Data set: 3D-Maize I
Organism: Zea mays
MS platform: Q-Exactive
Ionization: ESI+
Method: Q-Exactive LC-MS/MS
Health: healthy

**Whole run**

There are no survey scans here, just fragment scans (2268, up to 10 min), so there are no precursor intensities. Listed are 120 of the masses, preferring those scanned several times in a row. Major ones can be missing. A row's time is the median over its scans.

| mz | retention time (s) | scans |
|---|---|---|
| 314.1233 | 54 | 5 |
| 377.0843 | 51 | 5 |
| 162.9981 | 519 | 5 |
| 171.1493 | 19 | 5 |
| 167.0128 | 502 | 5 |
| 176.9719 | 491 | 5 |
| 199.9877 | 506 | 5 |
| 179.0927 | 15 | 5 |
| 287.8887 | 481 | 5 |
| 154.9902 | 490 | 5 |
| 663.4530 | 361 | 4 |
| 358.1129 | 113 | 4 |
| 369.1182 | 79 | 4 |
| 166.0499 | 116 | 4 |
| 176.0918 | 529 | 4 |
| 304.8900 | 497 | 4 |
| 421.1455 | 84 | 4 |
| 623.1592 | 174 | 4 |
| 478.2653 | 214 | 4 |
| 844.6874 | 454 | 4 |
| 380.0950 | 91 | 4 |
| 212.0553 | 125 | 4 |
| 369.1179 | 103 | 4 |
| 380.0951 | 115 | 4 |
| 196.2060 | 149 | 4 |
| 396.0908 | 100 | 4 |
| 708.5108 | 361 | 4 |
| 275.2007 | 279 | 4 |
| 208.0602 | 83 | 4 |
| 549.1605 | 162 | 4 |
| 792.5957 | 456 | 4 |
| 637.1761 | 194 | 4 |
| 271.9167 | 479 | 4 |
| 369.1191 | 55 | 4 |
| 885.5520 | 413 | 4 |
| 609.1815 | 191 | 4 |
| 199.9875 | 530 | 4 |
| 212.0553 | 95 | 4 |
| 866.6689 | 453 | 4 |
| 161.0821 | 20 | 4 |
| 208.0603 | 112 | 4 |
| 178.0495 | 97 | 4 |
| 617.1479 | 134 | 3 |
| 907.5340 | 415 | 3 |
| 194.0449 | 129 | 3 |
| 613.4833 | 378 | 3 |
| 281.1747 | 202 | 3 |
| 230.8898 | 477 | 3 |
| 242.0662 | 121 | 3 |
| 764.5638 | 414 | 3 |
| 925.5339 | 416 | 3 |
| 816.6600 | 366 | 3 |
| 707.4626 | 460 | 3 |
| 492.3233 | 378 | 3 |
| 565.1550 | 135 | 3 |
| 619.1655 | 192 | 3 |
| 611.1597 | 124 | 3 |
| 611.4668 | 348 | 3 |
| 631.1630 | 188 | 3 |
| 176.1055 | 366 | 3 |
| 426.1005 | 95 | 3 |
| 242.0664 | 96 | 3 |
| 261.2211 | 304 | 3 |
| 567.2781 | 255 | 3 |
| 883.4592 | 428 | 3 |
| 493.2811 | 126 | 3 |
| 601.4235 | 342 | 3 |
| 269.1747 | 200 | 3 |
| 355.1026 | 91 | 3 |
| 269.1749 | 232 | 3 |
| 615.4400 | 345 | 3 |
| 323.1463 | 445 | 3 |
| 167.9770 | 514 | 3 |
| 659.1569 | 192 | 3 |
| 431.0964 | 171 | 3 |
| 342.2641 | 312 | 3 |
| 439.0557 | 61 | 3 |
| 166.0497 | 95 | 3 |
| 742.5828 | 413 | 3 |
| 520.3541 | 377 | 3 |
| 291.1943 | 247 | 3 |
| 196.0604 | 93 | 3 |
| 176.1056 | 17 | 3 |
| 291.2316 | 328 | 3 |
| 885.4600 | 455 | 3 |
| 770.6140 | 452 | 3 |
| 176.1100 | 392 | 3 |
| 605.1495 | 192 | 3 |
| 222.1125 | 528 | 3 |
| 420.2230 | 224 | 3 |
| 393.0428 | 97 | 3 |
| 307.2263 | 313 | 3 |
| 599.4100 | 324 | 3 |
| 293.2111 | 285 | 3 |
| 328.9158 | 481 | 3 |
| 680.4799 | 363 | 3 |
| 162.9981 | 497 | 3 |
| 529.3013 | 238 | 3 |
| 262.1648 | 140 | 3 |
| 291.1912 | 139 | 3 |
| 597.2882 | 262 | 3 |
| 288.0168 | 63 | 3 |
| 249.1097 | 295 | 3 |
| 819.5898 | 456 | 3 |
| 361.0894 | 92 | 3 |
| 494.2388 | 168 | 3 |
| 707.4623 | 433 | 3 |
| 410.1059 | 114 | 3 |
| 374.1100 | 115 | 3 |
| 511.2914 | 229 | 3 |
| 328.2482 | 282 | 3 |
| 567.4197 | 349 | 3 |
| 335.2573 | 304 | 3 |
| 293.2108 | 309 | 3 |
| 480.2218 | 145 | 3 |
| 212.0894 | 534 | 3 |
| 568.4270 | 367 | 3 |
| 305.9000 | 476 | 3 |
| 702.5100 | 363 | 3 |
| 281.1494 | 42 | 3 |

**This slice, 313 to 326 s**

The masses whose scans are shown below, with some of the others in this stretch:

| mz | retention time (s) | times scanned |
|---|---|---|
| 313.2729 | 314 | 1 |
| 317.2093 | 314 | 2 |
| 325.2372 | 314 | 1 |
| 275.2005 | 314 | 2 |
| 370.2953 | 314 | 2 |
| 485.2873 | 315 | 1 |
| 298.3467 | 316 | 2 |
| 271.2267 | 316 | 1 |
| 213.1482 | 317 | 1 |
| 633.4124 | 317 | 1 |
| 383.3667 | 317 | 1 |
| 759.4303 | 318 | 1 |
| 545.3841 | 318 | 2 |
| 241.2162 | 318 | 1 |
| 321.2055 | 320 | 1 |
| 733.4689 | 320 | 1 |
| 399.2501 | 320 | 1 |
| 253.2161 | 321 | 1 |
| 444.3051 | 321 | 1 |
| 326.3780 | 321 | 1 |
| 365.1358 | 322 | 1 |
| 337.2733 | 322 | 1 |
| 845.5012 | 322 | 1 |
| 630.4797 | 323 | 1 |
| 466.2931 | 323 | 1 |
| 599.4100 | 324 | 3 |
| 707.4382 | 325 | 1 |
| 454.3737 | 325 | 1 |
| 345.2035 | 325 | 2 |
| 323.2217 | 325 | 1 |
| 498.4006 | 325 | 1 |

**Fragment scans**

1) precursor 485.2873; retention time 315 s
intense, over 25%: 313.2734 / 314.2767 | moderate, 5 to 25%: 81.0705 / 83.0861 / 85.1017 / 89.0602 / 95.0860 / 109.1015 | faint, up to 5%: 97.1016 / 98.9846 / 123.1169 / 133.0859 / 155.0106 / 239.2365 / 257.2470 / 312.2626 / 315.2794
Tentative: LPG 16:0 (C22H45O9P, [M+H]+). Branching and the place of the chain on the backbone are not determined. Belongs to lysophosphatidylglycerol.
Assigned peaks:
m/z 109.1015 C8H13+
m/z 155.0106 C3H8O5P+
m/z 239.2365 C16H31O+
m/z 257.2470 C16H33O2+
m/z 313.2734 C19H37O3+

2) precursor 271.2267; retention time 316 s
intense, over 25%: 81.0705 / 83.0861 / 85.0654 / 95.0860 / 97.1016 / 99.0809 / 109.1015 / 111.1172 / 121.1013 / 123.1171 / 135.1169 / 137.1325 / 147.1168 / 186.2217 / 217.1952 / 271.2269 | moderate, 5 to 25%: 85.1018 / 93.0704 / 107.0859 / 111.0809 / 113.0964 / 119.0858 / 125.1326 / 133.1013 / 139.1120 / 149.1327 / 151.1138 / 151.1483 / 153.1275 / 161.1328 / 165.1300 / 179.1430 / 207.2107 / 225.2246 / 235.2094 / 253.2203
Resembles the [M+H]+ spectrum of 12-Hydroxy lauric acid (O=C(O)CCCCCCCCCCCO, m/z 217.1798); the precursor differs by +C4H6. Ion C16H31O3+, neutral C16H30O3. The formula is firmer than the structure.
Assigned peaks:
m/z 81.0705 C6H9+
m/z 83.0861 C6H11+
m/z 85.0654 C5H9O+
m/z 85.1018 C6H13+
m/z 93.0704 C7H9+
m/z 95.0860 C7H11+
m/z 97.1016 C7H13+
m/z 99.0809 C6H11O+
m/z 107.0859 C8H11+
m/z 109.1015 C8H13+
m/z 111.0809 C7H11O+
m/z 111.1172 C8H15+
m/z 113.0964 C7H13O+
m/z 123.1171 C9H15+
m/z 125.1326 C9H17+
m/z 133.1013 C10H13+
m/z 135.1169 C10H15+
m/z 137.1325 C10H17+
m/z 139.1120 C9H15O+
m/z 147.1168 C11H15+
m/z 149.1327 C11H17+
m/z 151.1483 C11H19+
m/z 153.1275 C10H17O+
m/z 217.1952 C16H25+
m/z 271.2269 C16H31O3+ precursor

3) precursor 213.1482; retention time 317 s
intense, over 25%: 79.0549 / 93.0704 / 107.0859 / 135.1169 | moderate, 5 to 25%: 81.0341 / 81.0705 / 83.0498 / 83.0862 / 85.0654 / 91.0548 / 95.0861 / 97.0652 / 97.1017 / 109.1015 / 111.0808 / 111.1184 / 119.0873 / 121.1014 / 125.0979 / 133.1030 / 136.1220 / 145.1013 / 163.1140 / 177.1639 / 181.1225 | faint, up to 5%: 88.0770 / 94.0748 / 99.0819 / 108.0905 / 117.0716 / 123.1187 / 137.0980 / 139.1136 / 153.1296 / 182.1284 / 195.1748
Composition C12H21O3+; not identified further.
Assigned peaks:
m/z 79.0549 C6H7+
m/z 81.0341 C5H5O+
m/z 81.0705 C6H9+
m/z 83.0498 C5H7O+
m/z 83.0862 C6H11+
m/z 85.0654 C5H9O+
m/z 91.0548 C7H7+
m/z 93.0704 C7H9+
m/z 95.0861 C7H11+
m/z 97.0652 C6H9O+
m/z 97.1017 C7H13+
m/z 107.0859 C8H11+
m/z 109.1015 C8H13+
m/z 111.0808 C7H11O+
m/z 135.1169 C10H15+
m/z 145.1013 C11H13+
m/z 181.1225 C11H17O2+

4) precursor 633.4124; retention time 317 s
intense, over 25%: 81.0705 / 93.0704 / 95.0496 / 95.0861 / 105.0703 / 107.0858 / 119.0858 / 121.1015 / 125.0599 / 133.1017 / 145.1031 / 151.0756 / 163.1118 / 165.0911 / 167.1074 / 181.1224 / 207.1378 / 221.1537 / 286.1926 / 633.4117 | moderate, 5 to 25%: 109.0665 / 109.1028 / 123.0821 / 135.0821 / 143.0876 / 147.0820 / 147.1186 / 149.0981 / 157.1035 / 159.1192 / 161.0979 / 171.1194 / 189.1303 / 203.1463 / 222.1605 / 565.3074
By mass alone: 133.1017 C10H13+, 119.0858 C9H11+, 107.0858 C8H11+, 105.0703 C8H9+, 95.0861 C7H11+, 95.0496 C6H7O+, 93.0704 C7H9+, 81.0705 C6H9+.

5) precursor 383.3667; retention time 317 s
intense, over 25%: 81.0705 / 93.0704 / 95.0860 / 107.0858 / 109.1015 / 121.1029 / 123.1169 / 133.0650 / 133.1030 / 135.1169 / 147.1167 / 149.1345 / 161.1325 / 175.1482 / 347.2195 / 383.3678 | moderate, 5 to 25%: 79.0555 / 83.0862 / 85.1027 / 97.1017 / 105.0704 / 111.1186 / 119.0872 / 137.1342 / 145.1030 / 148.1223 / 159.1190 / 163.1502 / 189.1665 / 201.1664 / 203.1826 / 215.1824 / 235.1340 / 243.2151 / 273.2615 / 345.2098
Composition C28H47+; not identified further. Likely class: Steroids and steroid derivatives.
Assigned peaks:
m/z 81.0705 C6H9+
m/z 83.0862 C6H11+
m/z 93.0704 C7H9+
m/z 95.0860 C7H11+
m/z 97.1017 C7H13+
m/z 105.0704 C8H9+
m/z 107.0858 C8H11+
m/z 109.1015 C8H13+
m/z 123.1169 C9H15+
m/z 135.1169 C10H15+
m/z 147.1167 C11H15+
m/z 161.1325 C12H17+
m/z 175.1482 C13H19+
m/z 383.3678 C28H47+ precursor

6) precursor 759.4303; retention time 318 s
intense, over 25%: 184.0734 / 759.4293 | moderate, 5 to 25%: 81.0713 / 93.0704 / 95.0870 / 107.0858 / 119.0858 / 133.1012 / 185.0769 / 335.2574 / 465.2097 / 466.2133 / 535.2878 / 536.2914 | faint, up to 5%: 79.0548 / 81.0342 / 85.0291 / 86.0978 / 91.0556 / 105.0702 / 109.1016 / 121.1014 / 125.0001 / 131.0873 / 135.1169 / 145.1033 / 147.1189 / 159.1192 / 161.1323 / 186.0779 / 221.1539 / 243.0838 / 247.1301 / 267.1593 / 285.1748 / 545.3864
By mass alone: 161.1323 C12H17+, 135.1169 C10H15+, 133.1012 C10H13+, 119.0858 C9H11+, 109.1016 C8H13+, 107.0858 C8H11+, 105.0702 C8H9+, 93.0704 C7H9+, 85.0291 C4H5O2+, 81.0342 C5H5O+, 79.0548 C6H7+.

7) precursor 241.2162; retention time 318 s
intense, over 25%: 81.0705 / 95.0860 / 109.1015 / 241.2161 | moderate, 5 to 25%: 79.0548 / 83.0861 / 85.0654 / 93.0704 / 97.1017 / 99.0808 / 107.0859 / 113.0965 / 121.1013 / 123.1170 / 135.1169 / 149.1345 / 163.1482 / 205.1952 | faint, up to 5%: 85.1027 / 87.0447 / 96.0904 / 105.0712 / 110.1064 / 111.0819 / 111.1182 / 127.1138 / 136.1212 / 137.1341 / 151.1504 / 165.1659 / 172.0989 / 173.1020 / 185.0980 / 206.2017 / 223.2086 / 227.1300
Composition C15H29O2+; not identified further.
Assigned peaks:
m/z 79.0548 C6H7+
m/z 81.0705 C6H9+
m/z 83.0861 C6H11+
m/z 85.0654 C5H9O+
m/z 87.0447 C4H7O2+
m/z 93.0704 C7H9+
m/z 95.0860 C7H11+
m/z 97.1017 C7H13+
m/z 99.0808 C6H11O+
m/z 107.0859 C8H11+
m/z 109.1015 C8H13+
m/z 113.0965 C7H13O+
m/z 123.1170 C9H15+
m/z 163.1482 C12H19+
m/z 205.1952 C15H25+
m/z 241.2161 C15H29O2+ precursor

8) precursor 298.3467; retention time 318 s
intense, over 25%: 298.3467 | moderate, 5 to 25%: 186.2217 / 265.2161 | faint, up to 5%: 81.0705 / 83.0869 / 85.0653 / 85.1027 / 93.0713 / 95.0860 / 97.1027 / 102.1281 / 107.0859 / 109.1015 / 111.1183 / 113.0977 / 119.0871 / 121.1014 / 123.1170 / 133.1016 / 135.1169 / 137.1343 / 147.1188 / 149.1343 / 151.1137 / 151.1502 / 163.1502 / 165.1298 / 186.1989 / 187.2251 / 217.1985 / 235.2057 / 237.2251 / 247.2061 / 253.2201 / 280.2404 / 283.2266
Tentative composition C20H44N+.

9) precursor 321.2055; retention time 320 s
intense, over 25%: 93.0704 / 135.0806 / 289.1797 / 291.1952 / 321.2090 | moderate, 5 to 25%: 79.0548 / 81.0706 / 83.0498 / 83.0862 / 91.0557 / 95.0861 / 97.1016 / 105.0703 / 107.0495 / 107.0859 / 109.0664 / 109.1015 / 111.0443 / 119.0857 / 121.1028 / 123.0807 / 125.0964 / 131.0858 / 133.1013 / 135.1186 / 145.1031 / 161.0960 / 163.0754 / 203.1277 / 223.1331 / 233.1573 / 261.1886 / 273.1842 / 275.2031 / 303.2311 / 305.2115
Composition C19H29O4+; not identified further.
Assigned peaks:
m/z 79.0548 C6H7+
m/z 81.0706 C6H9+
m/z 83.0498 C5H7O+
m/z 83.0862 C6H11+
m/z 93.0704 C7H9+
m/z 95.0861 C7H11+
m/z 97.1016 C7H13+
m/z 105.0703 C8H9+
m/z 107.0495 C7H7O+
m/z 107.0859 C8H11+
m/z 109.1015 C8H13+
m/z 111.0443 C6H7O2+
m/z 119.0857 C9H11+
m/z 123.0807 C8H11O+
m/z 125.0964 C8H13O+
m/z 131.0858 C10H11+
m/z 133.1013 C10H13+
m/z 135.0806 C9H11O+
m/z 161.0960 C11H13O+
m/z 163.0754 C10H11O2+
m/z 203.1277 C10H19O4+
m/z 223.1331 C13H19O3+
m/z 273.1842 C18H25O2+
m/z 289.1797 C18H25O3+
m/z 291.1952 C18H27O3+
m/z 321.2090 C19H29O4+ precursor

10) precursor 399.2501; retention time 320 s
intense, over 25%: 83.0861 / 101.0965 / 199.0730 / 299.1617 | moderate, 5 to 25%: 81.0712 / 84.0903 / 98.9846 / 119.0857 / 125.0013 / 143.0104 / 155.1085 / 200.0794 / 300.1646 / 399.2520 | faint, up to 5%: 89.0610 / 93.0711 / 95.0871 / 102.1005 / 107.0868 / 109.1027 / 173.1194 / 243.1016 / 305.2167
[M+H]+ of C18H39O7P. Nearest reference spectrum Tri(butoxyethyl)phosphate, CCCCOCCOP(=O)(OCCOCCCC)OCCOCCCC; the fit is partial, so an isomer is as likely.
Assigned peaks:
m/z 83.0861 C6H11+
m/z 98.9846 H4O4P+
m/z 101.0965 C6H13O+
m/z 143.0104 C2H8O5P+
m/z 199.0730 C6H16O5P+
m/z 299.1617 C12H28O6P+
m/z 399.2520 C18H40O7P+ precursor

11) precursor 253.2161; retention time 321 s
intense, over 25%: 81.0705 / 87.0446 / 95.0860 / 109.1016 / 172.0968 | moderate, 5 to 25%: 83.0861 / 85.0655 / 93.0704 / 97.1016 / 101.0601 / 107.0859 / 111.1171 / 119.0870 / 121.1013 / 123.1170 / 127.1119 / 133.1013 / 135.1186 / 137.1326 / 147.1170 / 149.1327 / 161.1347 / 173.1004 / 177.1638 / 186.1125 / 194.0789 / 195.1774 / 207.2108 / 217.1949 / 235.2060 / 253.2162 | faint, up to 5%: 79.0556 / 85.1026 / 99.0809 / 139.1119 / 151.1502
Elutes with scan 2, and the two masses fit one molecule, C16H30O3, as [M+H]+ there and [M+H-H2O]+ here. The ion is then C16H29O2+.
Assigned peaks:
m/z 81.0705 C6H9+
m/z 83.0861 C6H11+
m/z 85.0655 C5H9O+
m/z 87.0446 C4H7O2+
m/z 93.0704 C7H9+
m/z 95.0860 C7H11+
m/z 97.1016 C7H13+
m/z 99.0809 C6H11O+
m/z 101.0601 C5H9O2+
m/z 107.0859 C8H11+
m/z 109.1016 C8H13+
m/z 111.1171 C8H15+
m/z 123.1170 C9H15+
m/z 127.1119 C8H15O+
m/z 133.1013 C10H13+
m/z 137.1326 C10H17+
m/z 139.1119 C9H15O+
m/z 149.1327 C11H17+
m/z 177.1638 C13H21+
m/z 207.2108 C15H27+
m/z 217.1949 C16H25+
m/z 235.2060 C16H27O+
m/z 253.2162 C16H29O2+ precursor

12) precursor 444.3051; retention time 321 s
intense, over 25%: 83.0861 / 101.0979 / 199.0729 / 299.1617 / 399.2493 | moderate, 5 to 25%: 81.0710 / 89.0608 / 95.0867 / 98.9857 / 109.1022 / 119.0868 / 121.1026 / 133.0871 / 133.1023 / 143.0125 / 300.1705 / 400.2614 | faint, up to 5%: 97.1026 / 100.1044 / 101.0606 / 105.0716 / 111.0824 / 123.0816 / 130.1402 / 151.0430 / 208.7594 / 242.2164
Ion C20H47NO7P+, likely [M+NH4]+ of C20H43O7P; structure open.
Ranked candidates for C20H43O7P [M+NH4]+:
CCCCCCOCCOP(=O)(OCCOCCCC)OCCOCCCC (in silico) (10%)
none of these (90%)
Assigned peaks:
m/z 81.0710 C6H9+
m/z 83.0861 C6H11+
m/z 89.0608 C4H9O2+
m/z 95.0867 C7H11+
m/z 109.1022 C8H13+
m/z 119.0868 C9H11+
m/z 123.0816 C8H11O+
m/z 133.0871 C6H13O3+
m/z 133.1023 C10H13+
m/z 199.0729 C6H16O5P+
m/z 299.1617 C12H28O6P+

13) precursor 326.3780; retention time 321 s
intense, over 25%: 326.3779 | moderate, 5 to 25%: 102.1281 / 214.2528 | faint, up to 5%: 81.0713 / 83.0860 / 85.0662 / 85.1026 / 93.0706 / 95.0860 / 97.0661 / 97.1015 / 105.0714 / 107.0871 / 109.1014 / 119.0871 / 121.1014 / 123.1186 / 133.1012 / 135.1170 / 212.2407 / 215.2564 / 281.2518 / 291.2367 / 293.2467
Composition C22H48N+; not identified further. Likely class: Organonitrogen compounds.
Assigned peaks:
m/z 83.0860 C6H11+
m/z 97.1015 C7H13+
m/z 102.1281 C6H16N+
m/z 214.2528 C14H32N+
m/z 326.3779 C22H48N+ precursor

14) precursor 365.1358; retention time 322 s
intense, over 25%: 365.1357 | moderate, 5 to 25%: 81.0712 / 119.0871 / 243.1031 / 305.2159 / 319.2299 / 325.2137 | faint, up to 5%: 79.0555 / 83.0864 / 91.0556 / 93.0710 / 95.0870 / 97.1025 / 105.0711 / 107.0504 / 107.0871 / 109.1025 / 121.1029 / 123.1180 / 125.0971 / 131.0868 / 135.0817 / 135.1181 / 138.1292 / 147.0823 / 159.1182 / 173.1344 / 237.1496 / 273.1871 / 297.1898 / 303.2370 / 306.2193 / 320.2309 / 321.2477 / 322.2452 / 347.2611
Ion C20H22NaO5+, likely [M+Na]+ of C20H22O5; structure open.

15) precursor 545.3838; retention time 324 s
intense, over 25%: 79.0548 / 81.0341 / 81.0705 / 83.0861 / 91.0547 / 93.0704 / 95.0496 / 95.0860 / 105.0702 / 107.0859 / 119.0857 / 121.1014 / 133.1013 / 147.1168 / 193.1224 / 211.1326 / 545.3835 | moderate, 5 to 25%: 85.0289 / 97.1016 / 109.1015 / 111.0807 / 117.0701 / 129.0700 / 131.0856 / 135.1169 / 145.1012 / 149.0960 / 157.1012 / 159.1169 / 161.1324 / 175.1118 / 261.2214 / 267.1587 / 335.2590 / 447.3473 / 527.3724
Composition C33H53O6+; not identified further.
Assigned peaks:
m/z 79.0548 C6H7+
m/z 81.0341 C5H5O+
m/z 81.0705 C6H9+
m/z 83.0861 C6H11+
m/z 85.0289 C4H5O2+
m/z 91.0547 C7H7+
m/z 93.0704 C7H9+
m/z 95.0496 C6H7O+
m/z 95.0860 C7H11+
m/z 97.1016 C7H13+
m/z 105.0702 C8H9+
m/z 107.0859 C8H11+
m/z 109.1015 C8H13+
m/z 111.0807 C7H11O+
m/z 117.0701 C9H9+
m/z 119.0857 C9H11+
m/z 129.0700 C10H9+
m/z 131.0856 C10H11+
m/z 133.1013 C10H13+
m/z 135.1169 C10H15+
m/z 145.1012 C11H13+
m/z 147.1168 C11H15+
m/z 149.0960 C10H13O+
m/z 157.1012 C12H13+
m/z 159.1169 C12H15+
m/z 161.1324 C12H17+
m/z 175.1118 C12H15O+
m/z 193.1224 C12H17O2+
m/z 211.1326 C12H19O3+
m/z 261.2214 C18H29O+
m/z 267.1587 C15H23O4+
m/z 335.2590 C21H35O3+
m/z 447.3473 C28H47O4+
m/z 527.3724 C33H51O5+
m/z 545.3835 C33H53O6+ precursor

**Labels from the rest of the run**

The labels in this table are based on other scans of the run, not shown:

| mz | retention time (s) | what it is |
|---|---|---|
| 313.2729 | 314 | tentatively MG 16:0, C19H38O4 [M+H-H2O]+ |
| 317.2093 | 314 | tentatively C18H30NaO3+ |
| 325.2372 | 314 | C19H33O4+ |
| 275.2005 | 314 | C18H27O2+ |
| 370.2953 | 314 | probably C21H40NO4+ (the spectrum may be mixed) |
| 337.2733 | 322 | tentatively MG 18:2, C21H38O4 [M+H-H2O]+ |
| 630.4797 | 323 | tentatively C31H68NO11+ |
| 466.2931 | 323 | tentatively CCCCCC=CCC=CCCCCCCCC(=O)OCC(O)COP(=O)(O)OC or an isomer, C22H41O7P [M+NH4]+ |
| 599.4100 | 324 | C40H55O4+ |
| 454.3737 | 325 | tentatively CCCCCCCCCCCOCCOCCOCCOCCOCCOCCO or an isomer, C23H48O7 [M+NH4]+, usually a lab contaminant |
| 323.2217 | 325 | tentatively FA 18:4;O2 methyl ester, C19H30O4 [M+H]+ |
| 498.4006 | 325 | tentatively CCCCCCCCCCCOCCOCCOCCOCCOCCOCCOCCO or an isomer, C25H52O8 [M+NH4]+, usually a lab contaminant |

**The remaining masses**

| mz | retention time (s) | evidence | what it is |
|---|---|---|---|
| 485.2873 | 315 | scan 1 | tentatively LPG 16:0 or an isomer, C22H45O9P [M+H]+ |
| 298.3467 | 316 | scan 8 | tentatively C20H44N+ |
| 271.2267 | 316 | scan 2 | probably C16H30O3 [M+H]+ |
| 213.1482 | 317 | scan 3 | C12H21O3+ |
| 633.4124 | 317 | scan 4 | not assigned |
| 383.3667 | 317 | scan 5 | C28H47+ |
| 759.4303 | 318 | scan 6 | not assigned |
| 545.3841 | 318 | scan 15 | C33H53O6+ |
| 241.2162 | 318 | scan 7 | C15H29O2+ |
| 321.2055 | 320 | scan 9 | C19H29O4+ |
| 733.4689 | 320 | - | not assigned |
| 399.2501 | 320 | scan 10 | tentatively Tri(butoxyethyl)phosphate or an isomer, C18H39O7P [M+H]+, usually a lab contaminant |
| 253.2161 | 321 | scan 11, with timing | probably [M+H-H2O]+ of the molecule that gives 271.2267 (C16H30O3) |
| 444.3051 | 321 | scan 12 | probably C20H43O7P [M+NH4]+ |
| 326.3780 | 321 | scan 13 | C22H48N+ |
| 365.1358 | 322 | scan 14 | probably C20H22O5 [M+Na]+ |
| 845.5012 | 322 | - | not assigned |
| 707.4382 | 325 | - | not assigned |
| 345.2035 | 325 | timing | probably [M+Na]+ of the molecule that gives 323.2217 (tentatively FA 18:4;O2 methyl ester) |

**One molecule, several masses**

- At 316 s, 2 masses probably come from one molecule, C16H30O3: 271.2267 [M+H]+ and 253.2161 [M+H-H2O]+.
- At 325 s, 2 masses probably come from one molecule, tentatively FA 18:4;O2 methyl ester (C19H30O4): 323.2217 [M+H]+ and 345.2035 [M+Na]+.